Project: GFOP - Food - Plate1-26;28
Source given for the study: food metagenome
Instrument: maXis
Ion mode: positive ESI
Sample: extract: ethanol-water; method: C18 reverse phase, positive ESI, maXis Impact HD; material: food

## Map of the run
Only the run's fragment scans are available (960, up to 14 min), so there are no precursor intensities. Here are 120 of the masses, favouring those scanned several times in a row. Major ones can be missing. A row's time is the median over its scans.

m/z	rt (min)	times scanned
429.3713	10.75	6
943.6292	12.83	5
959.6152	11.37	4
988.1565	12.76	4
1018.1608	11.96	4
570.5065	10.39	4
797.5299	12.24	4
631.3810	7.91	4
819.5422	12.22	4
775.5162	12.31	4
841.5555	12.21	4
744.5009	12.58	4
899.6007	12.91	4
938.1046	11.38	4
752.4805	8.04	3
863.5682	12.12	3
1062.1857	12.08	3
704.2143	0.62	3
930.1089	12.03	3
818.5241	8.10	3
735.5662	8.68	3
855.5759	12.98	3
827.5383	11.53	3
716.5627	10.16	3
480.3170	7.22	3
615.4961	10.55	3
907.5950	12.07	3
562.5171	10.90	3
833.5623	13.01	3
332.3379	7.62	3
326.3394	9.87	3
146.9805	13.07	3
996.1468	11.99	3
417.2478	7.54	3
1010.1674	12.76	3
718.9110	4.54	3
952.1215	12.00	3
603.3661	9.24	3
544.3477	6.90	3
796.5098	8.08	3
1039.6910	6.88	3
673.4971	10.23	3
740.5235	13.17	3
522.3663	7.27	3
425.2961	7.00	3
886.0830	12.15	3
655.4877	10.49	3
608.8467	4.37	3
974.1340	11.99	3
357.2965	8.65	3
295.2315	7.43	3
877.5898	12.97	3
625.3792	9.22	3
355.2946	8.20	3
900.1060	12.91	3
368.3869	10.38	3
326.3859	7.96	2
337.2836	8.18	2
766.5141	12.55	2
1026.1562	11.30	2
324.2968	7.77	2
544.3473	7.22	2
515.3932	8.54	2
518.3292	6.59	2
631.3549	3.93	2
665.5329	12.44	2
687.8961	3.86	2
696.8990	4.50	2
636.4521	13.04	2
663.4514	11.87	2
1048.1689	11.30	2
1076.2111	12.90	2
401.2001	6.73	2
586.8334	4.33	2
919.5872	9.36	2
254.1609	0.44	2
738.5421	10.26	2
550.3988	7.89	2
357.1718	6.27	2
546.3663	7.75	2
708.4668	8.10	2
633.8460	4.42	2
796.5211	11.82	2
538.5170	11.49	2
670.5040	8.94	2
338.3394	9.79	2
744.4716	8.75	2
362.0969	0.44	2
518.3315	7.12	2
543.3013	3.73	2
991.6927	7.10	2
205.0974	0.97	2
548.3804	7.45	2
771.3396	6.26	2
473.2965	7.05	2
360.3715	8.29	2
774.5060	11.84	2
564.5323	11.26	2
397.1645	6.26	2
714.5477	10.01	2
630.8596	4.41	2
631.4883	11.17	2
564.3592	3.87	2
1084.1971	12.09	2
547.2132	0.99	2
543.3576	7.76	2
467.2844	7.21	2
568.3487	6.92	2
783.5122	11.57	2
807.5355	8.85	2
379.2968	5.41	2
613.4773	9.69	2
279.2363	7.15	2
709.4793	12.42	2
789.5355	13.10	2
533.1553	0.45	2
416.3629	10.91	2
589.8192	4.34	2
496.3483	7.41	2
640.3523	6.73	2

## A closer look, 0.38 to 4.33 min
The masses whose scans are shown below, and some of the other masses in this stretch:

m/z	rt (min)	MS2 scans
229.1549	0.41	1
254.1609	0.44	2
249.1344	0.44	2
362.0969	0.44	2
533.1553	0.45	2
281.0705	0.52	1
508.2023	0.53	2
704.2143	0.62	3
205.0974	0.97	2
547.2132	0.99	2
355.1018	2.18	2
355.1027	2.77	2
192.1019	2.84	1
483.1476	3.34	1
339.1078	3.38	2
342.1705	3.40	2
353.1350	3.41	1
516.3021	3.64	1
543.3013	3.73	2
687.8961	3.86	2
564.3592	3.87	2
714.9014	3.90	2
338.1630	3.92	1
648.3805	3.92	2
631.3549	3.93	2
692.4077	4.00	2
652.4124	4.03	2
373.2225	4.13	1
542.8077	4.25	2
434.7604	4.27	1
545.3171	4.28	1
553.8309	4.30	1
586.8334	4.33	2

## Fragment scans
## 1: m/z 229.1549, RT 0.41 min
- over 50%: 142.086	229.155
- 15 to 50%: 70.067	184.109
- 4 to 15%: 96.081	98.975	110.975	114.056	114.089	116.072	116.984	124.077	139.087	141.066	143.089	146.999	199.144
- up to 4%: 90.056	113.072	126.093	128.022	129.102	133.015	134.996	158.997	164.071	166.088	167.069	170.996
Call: Tentatively Tmap, CC(C(=O)N1CCCC1C(=O)[O-])[N+](C)(C)C (C11H21N2O3, [M]+). Confidence 0.62.
Candidates, with the chance of each:
- Tmap, CC(C(=O)N1CCCC1C(=O)[O-])[N+](C)(C)C as [M]+ (62%)
- C[N+](C)(C)CCC(=O)N1CCCC1C(=O)O as [M]+ (in silico) (3%)
- not listed (35%)
Peak assignments:
- 96.081 C6H10N+
- 114.056 C5H8NO2+
- 116.072 C5H10NO2+
- 139.087 C7H11N2O+
- 141.066 C6H9N2O2+
- 142.086 C7H12NO2+
- 199.144 C10H19N2O2+
- 229.155 C11H21N2O3+ (precursor)

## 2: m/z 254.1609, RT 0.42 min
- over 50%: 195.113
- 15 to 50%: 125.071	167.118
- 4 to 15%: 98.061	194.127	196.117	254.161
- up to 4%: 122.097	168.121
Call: [M+H]+ of C11H19N5O2; a weak lead is Verpacamide A, NC(N)=NCCCC1NC(=O)C2CCCN2C1=O or something close to it. Confidence 0.59.
Peak assignments:
- 98.061 C5H8NO+
- 125.071 C6H9N2O+
- 167.118 C9H15N2O+
- 194.127 C10H16N3O+
- 195.113 C10H15N2O2+
- 254.161 C11H20N5O2+ (precursor)

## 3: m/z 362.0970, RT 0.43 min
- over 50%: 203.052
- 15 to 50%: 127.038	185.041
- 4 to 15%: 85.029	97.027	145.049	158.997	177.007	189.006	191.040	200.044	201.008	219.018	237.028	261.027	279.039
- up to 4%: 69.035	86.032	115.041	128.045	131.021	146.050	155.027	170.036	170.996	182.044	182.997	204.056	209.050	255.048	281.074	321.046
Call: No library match. No confident formula. Losses from the precursor: C6H10O5 to 200.044. Small ions: 85.029 C4H5O2+.

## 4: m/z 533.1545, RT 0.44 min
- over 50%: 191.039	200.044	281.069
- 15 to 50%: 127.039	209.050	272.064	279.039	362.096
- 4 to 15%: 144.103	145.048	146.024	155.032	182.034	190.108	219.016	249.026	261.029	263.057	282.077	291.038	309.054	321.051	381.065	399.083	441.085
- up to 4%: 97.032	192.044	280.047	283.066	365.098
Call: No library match. No confident formula. Losses from the precursor: C12H20O10 to 209.050. Small ions: 144.103 C7H14NO2+.

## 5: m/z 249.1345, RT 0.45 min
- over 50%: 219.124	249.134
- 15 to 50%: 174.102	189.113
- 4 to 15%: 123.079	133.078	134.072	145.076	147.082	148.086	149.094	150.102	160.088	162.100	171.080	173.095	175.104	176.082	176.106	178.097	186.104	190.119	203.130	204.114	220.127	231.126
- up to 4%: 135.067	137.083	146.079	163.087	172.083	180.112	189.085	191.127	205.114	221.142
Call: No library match. Formula candidates: C12H17N4O2+ 0.56. Top candidate: [M+H]+ of C12H16N4O2. If C12H17N4O2+: assigned product ions: 231.126 C12H15N4O+, 219.124 C11H15N4O+, 204.114 C11H14N3O+, 203.130 C11H15N4+, 189.113 C10H13N4+, 186.104 C11H12N3+, 180.112 C9H14N3O+, 178.097 C9H12N3O+, 176.082 C9H10N3O+, 174.102 C10H12N3+, 160.088 C9H10N3+, 150.102 C8H12N3+, 148.086 C8H10N3+, 145.076 C9H9N2+, 137.083 C6H9N4+, 135.067 C6H7N4+, 134.072 C7H8N3+. Losses from the precursor: CH2O to 219.124, CH2O2 to 203.130, C2H4O2 to 189.113, C2H5NO2 to 174.102.

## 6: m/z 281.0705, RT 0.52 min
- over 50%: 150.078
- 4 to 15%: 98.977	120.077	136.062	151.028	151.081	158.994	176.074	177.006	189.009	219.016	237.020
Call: Tentative composition C11H13N4O3S+. This ion alone may not settle the call. Confidence 0.55.
Peak assignments:
- 189.009 C4H5N4O3S+

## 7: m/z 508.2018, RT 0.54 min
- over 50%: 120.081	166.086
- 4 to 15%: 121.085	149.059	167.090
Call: Tentative composition C21H34NO13+. This ion alone may not settle the call. Confidence 0.70.
Peak assignments:
- 120.081 C8H10N+
- 149.059 C9H9O2+
- 166.086 C9H12NO2+

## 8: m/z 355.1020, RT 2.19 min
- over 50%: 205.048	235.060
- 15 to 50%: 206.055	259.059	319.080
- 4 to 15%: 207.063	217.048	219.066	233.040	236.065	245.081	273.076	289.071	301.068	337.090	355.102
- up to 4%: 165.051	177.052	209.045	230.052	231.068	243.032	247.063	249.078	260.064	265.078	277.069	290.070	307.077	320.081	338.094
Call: [M+H]+ of C16H18O9; a weak lead is Biflorin, Cc1cc(=O)c2c(O)c(C3OC(CO)C(O)C(O)C3O)c(O)cc2o1 or something close to it. Confidence 0.52.
Candidates for C16H18O9 [M+H]+, with the chance of each:
- Biflorin, Cc1cc(=O)c2c(O)c(C3OC(CO)C(O)C(O)C3O)c(O)cc2o1 (37%)
- Isobiflorin, Cc1cc(=O)c2c(O)cc(O)c(C3OC(CO)C(O)C(O)C3O)c2o1 (21%)
- not listed (42%)
Peak assignments:
- 205.048 C11H9O4+
- 217.048 C12H9O4+
- 219.066 C12H11O4+
- 235.060 C12H11O5+
- 245.081 C14H13O4+
- 259.059 C14H11O5+
- 273.076 C15H13O5+
- 289.071 C15H13O6+
- 319.080 C16H15O7+
- 337.090 C16H17O8+
- 355.102 C16H19O9+ (precursor)

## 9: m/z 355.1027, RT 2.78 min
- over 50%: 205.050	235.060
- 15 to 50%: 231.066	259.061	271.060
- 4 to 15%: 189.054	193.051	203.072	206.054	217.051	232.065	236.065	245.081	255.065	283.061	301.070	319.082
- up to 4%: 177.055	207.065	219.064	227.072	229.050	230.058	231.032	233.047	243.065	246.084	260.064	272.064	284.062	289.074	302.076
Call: [M+H]+ of C16H18O9; a weak lead is Biflorin, Cc1cc(=O)c2c(O)c(C3OC(CO)C(O)C(O)C3O)c(O)cc2o1 or something close to it. Confidence 0.51.
Candidates for C16H18O9 [M+H]+, with the chance of each:
- Biflorin, Cc1cc(=O)c2c(O)c(C3OC(CO)C(O)C(O)C3O)c(O)cc2o1 (37%)
- Isobiflorin, Cc1cc(=O)c2c(O)cc(O)c(C3OC(CO)C(O)C(O)C3O)c2o1 (21%)
- not listed (42%)
Peak assignments:
- 189.054 C11H9O3+
- 193.051 C10H9O4+
- 203.072 C12H11O3+
- 205.050 C11H9O4+
- 217.051 C12H9O4+
- 231.066 C13H11O4+
- 235.060 C12H11O5+
- 245.081 C14H13O4+
- 255.065 C15H11O4+
- 259.061 C14H11O5+
- 271.060 C15H11O5+
- 283.061 C16H11O5+
- 301.070 C16H13O6+
- 319.082 C16H15O7+

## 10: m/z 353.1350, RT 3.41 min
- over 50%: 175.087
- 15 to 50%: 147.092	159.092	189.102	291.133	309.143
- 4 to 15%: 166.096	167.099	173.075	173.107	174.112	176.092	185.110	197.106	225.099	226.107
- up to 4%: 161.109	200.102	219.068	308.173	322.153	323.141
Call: Ion C16H21N2O7+, likely [M+H]+ of C16H20N2O7; structure open. Confidence 0.89.
Candidates for C16H20N2O7 [M+H]+, with the chance of each:
- Cc1cc2nc(C(=O)O)c(=O)n(CC(O)C(O)C(O)CO)c2cc1C (46%)
- not listed (54%)
Peak assignments:
- 147.092 C9H11N2+
- 159.092 C10H11N2+
- 173.107 C11H13N2+
- 175.087 C10H11N2O+
- 189.102 C11H13N2O+
- 225.099 C8H17O7+
- 226.107 C11H16NO4+
- 291.133 C15H19N2O4+
- 309.143 C15H21N2O5+

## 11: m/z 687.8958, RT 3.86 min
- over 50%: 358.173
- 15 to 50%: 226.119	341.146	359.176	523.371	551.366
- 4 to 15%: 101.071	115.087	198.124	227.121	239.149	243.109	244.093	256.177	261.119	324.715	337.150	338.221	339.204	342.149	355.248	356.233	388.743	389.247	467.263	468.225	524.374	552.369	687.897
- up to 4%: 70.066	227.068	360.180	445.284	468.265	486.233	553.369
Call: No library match. No confident formula. Small ions: 115.087 C5H11N2O+, 101.071 C4H9N2O+.

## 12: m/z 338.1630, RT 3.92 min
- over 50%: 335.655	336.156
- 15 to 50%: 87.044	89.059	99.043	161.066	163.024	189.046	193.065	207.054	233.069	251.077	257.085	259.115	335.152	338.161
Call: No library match. No confident formula. Small ions: 89.059 C4H9O2+, 87.044 C4H7O2+.

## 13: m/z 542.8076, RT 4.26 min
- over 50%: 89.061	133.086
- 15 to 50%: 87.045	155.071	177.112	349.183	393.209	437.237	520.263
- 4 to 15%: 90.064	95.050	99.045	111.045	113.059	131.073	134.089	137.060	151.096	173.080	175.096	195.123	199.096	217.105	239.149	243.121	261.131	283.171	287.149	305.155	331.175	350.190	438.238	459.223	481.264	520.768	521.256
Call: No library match. No confident formula. Small ions: 99.045 C5H7O2+, 89.061 C4H9O2+, 87.045 C4H7O2+.

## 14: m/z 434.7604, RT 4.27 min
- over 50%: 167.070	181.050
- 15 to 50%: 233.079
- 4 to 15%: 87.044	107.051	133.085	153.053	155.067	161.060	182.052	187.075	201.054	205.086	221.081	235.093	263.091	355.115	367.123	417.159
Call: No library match. No confident formula. Small ions: 107.051 C7H7O+, 87.044 C4H7O2+.

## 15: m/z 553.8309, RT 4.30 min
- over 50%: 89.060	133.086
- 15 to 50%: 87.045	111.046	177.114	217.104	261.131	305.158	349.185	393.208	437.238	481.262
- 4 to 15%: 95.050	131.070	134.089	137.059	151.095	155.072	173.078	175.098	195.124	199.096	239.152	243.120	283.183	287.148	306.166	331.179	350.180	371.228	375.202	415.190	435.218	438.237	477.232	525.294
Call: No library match. No confident formula. Small ions: 89.060 C4H9O2+, 87.045 C4H7O2+.

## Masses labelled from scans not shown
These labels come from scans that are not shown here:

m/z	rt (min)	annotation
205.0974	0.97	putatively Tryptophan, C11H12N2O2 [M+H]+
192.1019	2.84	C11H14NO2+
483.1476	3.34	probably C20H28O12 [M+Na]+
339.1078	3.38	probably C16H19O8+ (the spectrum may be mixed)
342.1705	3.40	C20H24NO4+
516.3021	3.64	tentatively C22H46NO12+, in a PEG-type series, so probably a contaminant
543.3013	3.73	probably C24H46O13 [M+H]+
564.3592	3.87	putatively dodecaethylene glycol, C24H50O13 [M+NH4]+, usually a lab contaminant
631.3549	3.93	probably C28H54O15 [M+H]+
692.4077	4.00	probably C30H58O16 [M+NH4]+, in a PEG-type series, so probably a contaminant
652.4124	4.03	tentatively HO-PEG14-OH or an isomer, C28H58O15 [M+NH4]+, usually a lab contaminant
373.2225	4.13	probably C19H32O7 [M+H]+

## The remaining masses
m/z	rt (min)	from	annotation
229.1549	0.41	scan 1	tentatively Tmap, C11H21N2O3 [M]+
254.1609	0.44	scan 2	tentatively Verpacamide A or an isomer, C11H19N5O2 [M+H]+
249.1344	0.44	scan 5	unassigned
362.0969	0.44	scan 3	unassigned
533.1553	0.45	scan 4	unassigned
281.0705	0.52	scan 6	tentatively C11H13N4O3S+
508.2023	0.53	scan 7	tentatively C21H34NO13+
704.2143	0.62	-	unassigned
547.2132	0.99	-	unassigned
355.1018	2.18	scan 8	tentatively Biflorin or an isomer, C16H18O9 [M+H]+
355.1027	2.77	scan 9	tentatively Biflorin or an isomer, C16H18O9 [M+H]+
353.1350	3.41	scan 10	probably C16H20N2O7 [M+H]+
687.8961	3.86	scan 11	unassigned
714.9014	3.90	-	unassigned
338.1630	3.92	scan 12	unassigned
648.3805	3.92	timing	probably [M+NH4]+ of the molecule that gives 631.3549 (C28H54O15)
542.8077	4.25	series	probably a PEG-type polymer or detergent, in a series 44.026 Da apart in neutral mass
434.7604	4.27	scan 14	unassigned
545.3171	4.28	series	probably a PEG-type polymer or detergent, in a series 44.026 Da apart in neutral mass
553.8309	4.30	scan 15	unassigned
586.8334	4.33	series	probably a PEG-type polymer or detergent, in a series 44.026 Da apart in neutral mass

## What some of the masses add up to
- At 3.93 min, 2 masses probably come from one molecule, C28H54O15: 631.3549 [M+H]+ and 648.3805 [M+NH4]+.